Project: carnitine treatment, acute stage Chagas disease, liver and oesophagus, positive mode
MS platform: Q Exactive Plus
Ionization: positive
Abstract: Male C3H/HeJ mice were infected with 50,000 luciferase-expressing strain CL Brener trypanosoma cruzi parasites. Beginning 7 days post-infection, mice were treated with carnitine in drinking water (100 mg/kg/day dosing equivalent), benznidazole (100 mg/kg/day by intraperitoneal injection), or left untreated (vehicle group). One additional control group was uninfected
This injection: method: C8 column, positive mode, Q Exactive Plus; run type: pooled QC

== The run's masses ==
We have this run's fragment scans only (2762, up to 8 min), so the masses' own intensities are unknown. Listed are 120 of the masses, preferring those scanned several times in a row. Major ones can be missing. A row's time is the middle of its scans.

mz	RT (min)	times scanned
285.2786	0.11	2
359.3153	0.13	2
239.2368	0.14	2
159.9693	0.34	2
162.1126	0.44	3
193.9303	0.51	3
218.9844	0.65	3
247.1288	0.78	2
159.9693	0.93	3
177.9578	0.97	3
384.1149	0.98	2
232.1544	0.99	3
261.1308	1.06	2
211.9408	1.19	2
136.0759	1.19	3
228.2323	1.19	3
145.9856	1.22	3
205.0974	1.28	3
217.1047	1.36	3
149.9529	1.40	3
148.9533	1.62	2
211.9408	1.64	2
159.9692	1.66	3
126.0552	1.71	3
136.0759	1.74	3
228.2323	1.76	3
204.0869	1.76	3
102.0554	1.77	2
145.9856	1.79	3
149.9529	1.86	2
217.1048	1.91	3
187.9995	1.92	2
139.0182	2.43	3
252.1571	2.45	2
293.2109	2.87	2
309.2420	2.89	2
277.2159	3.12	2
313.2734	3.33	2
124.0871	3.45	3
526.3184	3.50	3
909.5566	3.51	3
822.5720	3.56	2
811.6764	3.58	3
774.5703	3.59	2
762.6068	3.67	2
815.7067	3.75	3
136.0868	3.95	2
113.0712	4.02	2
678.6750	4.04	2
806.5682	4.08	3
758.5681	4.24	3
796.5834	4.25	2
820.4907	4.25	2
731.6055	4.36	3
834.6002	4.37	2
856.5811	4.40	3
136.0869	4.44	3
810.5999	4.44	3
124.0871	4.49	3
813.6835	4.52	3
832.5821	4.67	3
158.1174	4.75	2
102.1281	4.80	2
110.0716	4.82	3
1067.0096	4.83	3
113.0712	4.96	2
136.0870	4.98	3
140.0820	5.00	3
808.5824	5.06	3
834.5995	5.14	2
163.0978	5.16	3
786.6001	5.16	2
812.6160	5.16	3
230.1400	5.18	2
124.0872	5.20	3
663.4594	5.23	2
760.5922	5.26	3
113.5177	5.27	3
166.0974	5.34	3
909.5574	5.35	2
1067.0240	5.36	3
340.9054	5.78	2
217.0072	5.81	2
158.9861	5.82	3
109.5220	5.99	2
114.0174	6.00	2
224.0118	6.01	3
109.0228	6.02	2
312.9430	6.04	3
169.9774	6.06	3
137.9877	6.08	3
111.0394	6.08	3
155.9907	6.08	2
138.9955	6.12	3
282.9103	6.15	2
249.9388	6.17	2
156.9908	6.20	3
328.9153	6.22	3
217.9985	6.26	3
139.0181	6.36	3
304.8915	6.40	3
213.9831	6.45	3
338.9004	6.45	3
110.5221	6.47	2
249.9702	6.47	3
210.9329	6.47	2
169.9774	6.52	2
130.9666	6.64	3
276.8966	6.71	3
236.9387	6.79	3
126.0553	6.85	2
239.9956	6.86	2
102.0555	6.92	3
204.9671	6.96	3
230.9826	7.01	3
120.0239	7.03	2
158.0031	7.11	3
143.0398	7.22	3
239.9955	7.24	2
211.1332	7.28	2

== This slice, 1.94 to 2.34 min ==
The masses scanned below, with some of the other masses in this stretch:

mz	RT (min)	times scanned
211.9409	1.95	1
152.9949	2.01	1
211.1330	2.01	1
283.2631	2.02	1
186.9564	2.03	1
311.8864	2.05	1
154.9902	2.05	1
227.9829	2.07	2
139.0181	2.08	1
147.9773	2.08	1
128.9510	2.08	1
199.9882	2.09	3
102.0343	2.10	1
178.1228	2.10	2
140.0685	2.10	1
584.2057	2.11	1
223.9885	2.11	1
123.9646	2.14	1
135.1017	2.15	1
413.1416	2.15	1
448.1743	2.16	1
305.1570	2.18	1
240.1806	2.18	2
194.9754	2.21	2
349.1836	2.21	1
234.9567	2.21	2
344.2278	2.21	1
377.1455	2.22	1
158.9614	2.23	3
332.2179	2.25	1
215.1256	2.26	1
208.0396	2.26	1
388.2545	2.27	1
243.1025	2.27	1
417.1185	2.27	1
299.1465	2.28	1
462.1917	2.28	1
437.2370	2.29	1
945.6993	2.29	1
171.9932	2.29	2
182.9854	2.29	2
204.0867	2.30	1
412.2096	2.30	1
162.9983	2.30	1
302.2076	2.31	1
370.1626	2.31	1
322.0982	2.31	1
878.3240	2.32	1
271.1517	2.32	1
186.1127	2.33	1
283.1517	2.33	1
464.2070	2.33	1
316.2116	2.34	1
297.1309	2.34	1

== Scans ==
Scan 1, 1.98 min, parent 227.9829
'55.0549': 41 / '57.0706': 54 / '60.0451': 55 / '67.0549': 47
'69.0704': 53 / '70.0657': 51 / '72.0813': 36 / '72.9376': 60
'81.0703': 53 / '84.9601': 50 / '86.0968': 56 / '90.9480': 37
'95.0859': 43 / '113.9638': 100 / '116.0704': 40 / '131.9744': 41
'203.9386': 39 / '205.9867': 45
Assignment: Probably not a sample metabolite as such: iron adduct ion, FeC6H8N2O4+. A better scan would help confirm this. Confidence 0.75.

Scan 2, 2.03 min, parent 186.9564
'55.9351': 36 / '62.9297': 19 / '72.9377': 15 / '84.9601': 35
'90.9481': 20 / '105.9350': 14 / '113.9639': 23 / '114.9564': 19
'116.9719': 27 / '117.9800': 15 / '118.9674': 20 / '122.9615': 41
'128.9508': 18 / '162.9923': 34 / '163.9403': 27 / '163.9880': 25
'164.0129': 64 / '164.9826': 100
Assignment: Reads as inorganic or metal-containing ion. Confidence 0.65.

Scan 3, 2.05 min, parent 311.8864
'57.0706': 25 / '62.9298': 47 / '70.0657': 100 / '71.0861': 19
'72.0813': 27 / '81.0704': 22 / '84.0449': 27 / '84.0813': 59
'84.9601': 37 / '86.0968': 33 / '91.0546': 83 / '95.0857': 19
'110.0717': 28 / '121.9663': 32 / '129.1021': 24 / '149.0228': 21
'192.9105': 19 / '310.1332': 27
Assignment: Fragments with one fitting formula: 95.0857 C7H11+, 91.0546 C7H7+, 86.0968 C5H12N+, 84.0813 C5H10N+, 84.0449 C4H6NO+, 81.0704 C6H9+, 72.0813 C4H10N+, 71.0861 C5H11+, 70.0657 C4H8N+, 57.0706 C4H9+.

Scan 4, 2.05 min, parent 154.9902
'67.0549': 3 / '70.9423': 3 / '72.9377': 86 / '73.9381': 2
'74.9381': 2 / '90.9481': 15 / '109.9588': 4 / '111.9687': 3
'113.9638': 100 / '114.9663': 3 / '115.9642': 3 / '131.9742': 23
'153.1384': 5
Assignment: Reads as inorganic or metal-containing ion. Confidence 0.80.

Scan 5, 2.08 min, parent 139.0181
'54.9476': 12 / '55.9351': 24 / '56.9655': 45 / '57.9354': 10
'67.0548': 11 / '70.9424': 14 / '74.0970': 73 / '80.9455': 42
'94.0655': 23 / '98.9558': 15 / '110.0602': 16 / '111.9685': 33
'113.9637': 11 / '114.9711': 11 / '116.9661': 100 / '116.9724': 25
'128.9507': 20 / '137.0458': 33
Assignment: Reads as inorganic or metal-containing ion. A better scan would help confirm this. Confidence 0.78.

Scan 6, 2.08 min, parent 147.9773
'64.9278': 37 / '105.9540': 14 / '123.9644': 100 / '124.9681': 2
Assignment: Reads as inorganic or metal-containing ion. Confidence 0.80.

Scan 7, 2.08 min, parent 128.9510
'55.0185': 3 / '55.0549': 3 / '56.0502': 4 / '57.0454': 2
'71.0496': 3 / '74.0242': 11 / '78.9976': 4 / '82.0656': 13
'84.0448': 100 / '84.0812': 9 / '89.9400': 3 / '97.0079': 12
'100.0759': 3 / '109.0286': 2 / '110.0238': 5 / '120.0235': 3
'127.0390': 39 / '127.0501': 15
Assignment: Best ion formula, uncertain: C2H3Cl2O2+. This spectrum alone may not be enough to confirm it. Some main peaks are unassigned, so the spectrum may be mixed.

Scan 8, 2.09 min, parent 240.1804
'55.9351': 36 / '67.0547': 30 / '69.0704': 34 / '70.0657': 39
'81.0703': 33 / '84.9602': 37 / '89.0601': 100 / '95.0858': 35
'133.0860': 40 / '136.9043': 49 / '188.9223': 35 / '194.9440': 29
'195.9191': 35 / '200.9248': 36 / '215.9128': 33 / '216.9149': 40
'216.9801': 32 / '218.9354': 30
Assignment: Best ion formula, uncertain: C10H26NO5+. This spectrum alone may not be enough to confirm it. Some main peaks are unassigned, so the spectrum may be mixed.

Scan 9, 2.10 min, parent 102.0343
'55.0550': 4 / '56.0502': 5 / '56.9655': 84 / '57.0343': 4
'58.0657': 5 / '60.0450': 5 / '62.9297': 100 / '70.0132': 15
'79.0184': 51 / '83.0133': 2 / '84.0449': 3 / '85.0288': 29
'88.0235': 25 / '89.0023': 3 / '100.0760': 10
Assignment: Best ion formula, uncertain: C7H4N+. This ion alone may not settle the call. Some main peaks are unassigned, so the spectrum may be mixed.

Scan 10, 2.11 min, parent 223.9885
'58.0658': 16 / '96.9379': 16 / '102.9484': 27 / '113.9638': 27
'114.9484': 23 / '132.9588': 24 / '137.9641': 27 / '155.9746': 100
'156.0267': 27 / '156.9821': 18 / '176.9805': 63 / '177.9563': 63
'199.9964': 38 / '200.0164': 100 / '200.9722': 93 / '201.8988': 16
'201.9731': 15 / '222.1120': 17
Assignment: Reads as inorganic or metal-containing ion. Confidence 0.80.

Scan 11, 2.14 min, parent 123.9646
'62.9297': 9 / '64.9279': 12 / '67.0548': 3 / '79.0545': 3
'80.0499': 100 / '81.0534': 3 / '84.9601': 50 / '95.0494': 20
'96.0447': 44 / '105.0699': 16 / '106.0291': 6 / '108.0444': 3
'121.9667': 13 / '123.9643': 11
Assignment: No confident match or formula.

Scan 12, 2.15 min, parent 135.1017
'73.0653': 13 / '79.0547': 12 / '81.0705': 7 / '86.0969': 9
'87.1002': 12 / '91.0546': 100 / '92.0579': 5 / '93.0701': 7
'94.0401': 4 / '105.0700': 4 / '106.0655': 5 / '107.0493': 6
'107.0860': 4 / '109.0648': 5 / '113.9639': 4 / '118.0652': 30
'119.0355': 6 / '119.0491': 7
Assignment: Best ion formula, uncertain: C6H15O3+. Some main peaks are unassigned, so the spectrum may be mixed.

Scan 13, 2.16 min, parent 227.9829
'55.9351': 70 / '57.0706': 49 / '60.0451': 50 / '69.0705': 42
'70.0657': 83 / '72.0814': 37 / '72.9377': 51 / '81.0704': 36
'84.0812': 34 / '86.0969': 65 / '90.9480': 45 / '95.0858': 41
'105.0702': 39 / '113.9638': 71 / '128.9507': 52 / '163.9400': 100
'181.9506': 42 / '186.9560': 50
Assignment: Probably not a sample metabolite as such: iron adduct ion, FeC6H8N2O4+. Confidence 0.77.

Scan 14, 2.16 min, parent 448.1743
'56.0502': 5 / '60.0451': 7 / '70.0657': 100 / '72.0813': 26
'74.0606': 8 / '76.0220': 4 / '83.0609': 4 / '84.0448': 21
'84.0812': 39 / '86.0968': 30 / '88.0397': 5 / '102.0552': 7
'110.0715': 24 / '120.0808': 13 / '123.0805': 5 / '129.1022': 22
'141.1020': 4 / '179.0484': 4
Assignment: Formula candidates: C18H30N3O8S+ 0.16. Fragments with one fitting formula: 120.0808 C8H10N+, 102.0552 C4H8NO2+, 86.0968 C5H12N+, 84.0812 C5H10N+, 84.0448 C4H6NO+, 74.0606 C3H8NO+, 72.0813 C4H10N+, 70.0657 C4H8N+, 60.0451 C2H6NO+, 56.0502 C3H6N+.

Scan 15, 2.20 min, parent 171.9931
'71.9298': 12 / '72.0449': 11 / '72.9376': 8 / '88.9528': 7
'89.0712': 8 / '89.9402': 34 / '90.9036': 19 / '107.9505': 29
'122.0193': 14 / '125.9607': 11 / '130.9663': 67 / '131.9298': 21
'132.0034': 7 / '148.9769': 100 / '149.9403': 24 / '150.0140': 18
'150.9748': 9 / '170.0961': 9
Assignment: Reads as inorganic or metal-containing ion. Confidence 0.80.

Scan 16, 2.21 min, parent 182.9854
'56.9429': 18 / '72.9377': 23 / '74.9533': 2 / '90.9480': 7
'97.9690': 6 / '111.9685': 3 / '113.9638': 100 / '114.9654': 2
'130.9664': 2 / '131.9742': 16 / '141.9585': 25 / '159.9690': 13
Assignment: Reads as inorganic or metal-containing ion. Confidence 0.80.

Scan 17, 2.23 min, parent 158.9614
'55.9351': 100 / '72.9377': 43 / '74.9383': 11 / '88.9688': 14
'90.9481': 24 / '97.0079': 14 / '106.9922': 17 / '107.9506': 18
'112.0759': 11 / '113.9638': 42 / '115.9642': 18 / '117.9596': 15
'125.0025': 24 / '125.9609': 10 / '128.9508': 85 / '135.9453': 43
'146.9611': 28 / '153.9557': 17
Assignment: Reads as salt cluster ion. Confidence 0.80.

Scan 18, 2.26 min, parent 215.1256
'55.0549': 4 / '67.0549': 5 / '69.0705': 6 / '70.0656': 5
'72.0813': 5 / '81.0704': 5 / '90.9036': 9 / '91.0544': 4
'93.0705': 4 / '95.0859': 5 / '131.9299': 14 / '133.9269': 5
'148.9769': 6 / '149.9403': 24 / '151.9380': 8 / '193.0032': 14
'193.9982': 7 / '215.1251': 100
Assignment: Fragments with one fitting formula: 72.0813 C4H10N+, 70.0656 C4H8N+.

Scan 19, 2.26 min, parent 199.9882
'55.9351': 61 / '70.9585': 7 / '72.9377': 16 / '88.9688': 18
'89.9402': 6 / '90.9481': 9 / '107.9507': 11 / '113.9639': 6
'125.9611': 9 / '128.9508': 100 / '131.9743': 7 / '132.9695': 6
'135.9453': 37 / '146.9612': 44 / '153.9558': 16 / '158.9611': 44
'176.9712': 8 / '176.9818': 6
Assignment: Reads as inorganic or metal-containing ion. Confidence 0.80.

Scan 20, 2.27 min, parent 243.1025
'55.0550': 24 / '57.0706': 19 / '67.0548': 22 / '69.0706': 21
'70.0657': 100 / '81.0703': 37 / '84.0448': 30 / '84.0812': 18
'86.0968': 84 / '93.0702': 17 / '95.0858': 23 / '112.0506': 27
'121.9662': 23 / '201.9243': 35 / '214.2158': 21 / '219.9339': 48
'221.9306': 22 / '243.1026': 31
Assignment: Fragments with one fitting formula: 112.0506 C4H6N3O+, 95.0858 C7H11+, 93.0702 C7H9+, 86.0968 C5H12N+, 84.0812 C5H10N+, 84.0448 C4H6NO+, 81.0703 C6H9+, 70.0657 C4H8N+, 69.0706 C5H9+, 67.0548 C5H7+, 57.0706 C4H9+, 55.0550 C4H7+.

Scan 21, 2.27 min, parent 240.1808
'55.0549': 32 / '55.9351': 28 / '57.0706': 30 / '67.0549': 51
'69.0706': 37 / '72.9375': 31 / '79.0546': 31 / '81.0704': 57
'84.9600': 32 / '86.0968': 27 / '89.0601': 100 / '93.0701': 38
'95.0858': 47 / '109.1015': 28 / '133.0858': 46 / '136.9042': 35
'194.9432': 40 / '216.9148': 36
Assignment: Best ion formula, uncertain: C10H26NO5+. This spectrum alone may not be enough to confirm it. Confidence 0.72.
Peak assignments:
  55.0549 C4H7+
  57.0706 C4H9+
  67.0549 C5H7+
  69.0706 C5H9+
  79.0546 C6H7+
  81.0704 C6H9+
  89.0601 C4H9O2+
  93.0701 C7H9+
  95.0858 C7H11+
  109.1015 C8H13+

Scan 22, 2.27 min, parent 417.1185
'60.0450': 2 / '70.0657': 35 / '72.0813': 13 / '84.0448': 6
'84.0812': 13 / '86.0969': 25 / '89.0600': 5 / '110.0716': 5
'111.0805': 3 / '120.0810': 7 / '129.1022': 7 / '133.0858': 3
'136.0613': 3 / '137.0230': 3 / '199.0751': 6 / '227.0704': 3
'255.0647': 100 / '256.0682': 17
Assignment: Mass differences fit C6H10O5 to 255.0647. Fragments with one fitting formula: 120.0810 C8H10N+, 89.0600 C4H9O2+, 86.0969 C5H12N+, 84.0812 C5H10N+, 84.0448 C4H6NO+, 72.0813 C4H10N+, 70.0657 C4H8N+.

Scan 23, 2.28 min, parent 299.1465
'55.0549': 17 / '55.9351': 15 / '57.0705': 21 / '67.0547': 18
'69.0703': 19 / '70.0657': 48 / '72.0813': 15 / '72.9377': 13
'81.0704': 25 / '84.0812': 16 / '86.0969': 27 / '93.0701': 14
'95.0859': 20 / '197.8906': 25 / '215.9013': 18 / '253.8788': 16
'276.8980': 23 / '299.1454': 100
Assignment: Fragments with one fitting formula: 95.0859 C7H11+, 93.0701 C7H9+, 86.0969 C5H12N+, 84.0812 C5H10N+, 81.0704 C6H9+, 72.0813 C4H10N+, 70.0657 C4H8N+, 69.0703 C5H9+, 67.0547 C5H7+, 57.0705 C4H9+, 55.0549 C4H7+.

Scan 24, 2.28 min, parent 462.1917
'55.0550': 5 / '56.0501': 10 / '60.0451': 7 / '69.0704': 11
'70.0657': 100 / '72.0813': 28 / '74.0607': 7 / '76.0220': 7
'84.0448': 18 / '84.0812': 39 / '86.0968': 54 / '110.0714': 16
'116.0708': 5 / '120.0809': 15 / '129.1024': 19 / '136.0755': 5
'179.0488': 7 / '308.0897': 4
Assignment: Best ion formula, uncertain: C19H32N3O8S+. A better scan would help confirm this. Confidence 0.55.
Peak assignments:
  55.0550 C4H7+
  56.0501 C3H6N+
  60.0451 C2H6NO+
  69.0704 C5H9+
  70.0657 C4H8N+
  72.0813 C4H10N+
  74.0607 C3H8NO+
  76.0220 C2H6NS+
  84.0448 C4H6NO+
  84.0812 C5H10N+
  86.0968 C5H12N+
  110.0714 C5H8N3+
  116.0708 C5H10NO2+
  120.0809 C8H10N+
  129.1024 C6H13N2O+
  136.0755 C8H10NO+

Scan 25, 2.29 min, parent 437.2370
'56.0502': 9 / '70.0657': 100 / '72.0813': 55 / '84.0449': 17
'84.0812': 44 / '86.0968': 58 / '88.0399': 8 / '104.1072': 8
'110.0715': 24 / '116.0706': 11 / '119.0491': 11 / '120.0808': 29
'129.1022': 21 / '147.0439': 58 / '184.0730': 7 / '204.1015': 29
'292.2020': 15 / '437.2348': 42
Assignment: Fragments with one fitting formula: 120.0808 C8H10N+, 116.0706 C5H10NO2+, 104.1072 C5H14NO+, 88.0399 C3H6NO2+, 86.0968 C5H12N+, 84.0812 C5H10N+, 84.0449 C4H6NO+, 72.0813 C4H10N+, 70.0657 C4H8N+, 56.0502 C3H6N+.

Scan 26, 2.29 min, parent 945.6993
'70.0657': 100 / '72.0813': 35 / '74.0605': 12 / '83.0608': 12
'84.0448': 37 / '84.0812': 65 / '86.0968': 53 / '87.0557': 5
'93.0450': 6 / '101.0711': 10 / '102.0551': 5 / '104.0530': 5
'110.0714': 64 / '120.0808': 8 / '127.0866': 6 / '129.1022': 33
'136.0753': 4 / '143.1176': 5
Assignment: Fragments with one fitting formula: 120.0808 C8H10N+, 101.0711 C4H9N2O+, 93.0450 C5H5N2+, 86.0968 C5H12N+, 84.0812 C5H10N+, 84.0448 C4H6NO+, 83.0608 C4H7N2+, 74.0605 C3H8NO+, 72.0813 C4H10N+, 70.0657 C4H8N+.

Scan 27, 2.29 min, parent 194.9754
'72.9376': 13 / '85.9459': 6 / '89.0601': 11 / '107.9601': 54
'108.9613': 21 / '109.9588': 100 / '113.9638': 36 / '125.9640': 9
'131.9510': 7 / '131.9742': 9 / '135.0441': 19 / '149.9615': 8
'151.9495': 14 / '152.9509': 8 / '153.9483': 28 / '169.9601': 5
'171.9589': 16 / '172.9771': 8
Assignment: Reads as inorganic or metal-containing ion. Confidence 0.80.

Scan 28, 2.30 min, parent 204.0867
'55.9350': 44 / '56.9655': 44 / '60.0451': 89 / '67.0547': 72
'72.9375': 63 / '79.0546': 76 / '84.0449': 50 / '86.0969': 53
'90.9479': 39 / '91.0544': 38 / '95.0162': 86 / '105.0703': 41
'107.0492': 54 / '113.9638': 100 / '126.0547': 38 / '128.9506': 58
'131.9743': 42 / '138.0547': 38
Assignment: Best ion formula, uncertain: C8H14NO5+.

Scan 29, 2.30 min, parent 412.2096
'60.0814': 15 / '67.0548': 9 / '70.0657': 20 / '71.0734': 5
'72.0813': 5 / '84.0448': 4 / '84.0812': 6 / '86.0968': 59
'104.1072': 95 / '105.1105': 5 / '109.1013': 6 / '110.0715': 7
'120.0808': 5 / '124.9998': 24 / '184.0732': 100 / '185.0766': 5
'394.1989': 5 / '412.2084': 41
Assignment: Tentatively the lipid LPC 9:1;O (C17H34NO8P, [M+H]+). Confidence 0.75.
Peak assignments:
  60.0814 C3H10N+
  67.0548 C5H7+
  70.0657 C4H8N+
  72.0813 C4H10N+
  84.0812 C5H10N+
  86.0968 C5H12N+
  104.1072 C5H14NO+
  109.1013 C8H13+
  120.0808 C8H10N+
  124.9998 C2H6O4P+
  184.0732 C5H15NO4P+
  394.1989 C17H33NO7P+ (H2O lost)
  412.2084 C17H35NO8P+ (precursor)

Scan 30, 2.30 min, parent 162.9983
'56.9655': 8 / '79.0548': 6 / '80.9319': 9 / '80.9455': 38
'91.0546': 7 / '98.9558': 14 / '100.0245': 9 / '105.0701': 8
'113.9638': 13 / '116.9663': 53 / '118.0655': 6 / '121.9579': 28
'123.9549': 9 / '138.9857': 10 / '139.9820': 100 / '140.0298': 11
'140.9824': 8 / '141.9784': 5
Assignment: Reads as inorganic or metal-containing ion. Confidence 0.80.

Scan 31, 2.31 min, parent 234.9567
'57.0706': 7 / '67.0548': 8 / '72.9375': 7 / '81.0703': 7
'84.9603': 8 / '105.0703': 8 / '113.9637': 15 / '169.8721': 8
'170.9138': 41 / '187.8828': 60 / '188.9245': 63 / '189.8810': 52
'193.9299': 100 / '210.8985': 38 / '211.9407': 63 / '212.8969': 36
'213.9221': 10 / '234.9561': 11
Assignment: Reads as inorganic or metal-containing ion. Confidence 0.80.

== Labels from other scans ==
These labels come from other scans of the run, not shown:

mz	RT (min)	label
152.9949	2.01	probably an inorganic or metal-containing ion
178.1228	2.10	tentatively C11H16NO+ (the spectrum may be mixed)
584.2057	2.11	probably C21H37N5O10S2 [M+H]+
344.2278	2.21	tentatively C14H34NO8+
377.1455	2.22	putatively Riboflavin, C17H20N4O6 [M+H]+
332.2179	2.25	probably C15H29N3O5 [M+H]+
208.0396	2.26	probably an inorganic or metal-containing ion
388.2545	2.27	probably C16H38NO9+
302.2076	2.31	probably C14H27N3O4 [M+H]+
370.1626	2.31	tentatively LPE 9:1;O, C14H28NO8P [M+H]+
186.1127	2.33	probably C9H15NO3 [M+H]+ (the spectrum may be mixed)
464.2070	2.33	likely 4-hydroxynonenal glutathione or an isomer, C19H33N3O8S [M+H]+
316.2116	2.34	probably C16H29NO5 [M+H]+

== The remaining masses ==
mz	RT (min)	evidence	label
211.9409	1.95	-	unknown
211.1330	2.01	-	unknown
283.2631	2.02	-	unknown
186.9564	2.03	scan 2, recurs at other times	probably an inorganic or metal-containing ion (perhaps background, or a peak's tail)
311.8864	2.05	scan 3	unknown
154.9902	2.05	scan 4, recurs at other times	probably an inorganic or metal-containing ion (perhaps background, or a peak's tail)
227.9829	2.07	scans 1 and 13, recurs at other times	probably an iron adduct ion (perhaps background, or a peak's tail)
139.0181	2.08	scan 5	probably an inorganic or metal-containing ion
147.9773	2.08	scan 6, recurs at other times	probably an inorganic or metal-containing ion (perhaps background, or a peak's tail)
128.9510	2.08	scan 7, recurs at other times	tentatively C2H3Cl2O2+ (the spectrum may be mixed) (perhaps background, or a peak's tail)
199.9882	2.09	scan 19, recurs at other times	probably an inorganic or metal-containing ion (perhaps background, or a peak's tail)
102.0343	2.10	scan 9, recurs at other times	tentatively C7H4N+ (the spectrum may be mixed) (perhaps background, or a peak's tail)
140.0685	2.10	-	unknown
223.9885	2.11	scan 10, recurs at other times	probably an inorganic or metal-containing ion (perhaps background, or a peak's tail)
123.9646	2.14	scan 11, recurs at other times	unknown (perhaps background, or a peak's tail)
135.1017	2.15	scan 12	tentatively C6H15O3+ (the spectrum may be mixed)
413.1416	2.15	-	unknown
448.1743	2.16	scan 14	unknown
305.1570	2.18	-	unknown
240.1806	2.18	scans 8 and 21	tentatively C10H26NO5+ (the spectrum may be mixed)
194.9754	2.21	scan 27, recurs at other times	probably an inorganic or metal-containing ion (perhaps background, or a peak's tail)
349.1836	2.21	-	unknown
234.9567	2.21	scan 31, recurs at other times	probably an inorganic or metal-containing ion (perhaps background, or a peak's tail)
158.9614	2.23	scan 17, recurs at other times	probably a salt cluster ion (perhaps background, or a peak's tail)
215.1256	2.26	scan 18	unknown
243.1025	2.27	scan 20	unknown
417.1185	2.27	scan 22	unknown
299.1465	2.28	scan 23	unknown
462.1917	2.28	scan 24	tentatively C19H32N3O8S+
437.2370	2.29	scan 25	unknown
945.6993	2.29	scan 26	unknown
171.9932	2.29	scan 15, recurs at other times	probably an inorganic or metal-containing ion (perhaps background, or a peak's tail)
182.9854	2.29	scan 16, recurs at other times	probably an inorganic or metal-containing ion (perhaps background, or a peak's tail)
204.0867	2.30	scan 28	tentatively C8H14NO5+
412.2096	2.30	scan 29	tentatively LPC 9:1;O, C17H34NO8P [M+H]+
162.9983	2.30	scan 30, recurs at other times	probably an inorganic or metal-containing ion (perhaps background, or a peak's tail)
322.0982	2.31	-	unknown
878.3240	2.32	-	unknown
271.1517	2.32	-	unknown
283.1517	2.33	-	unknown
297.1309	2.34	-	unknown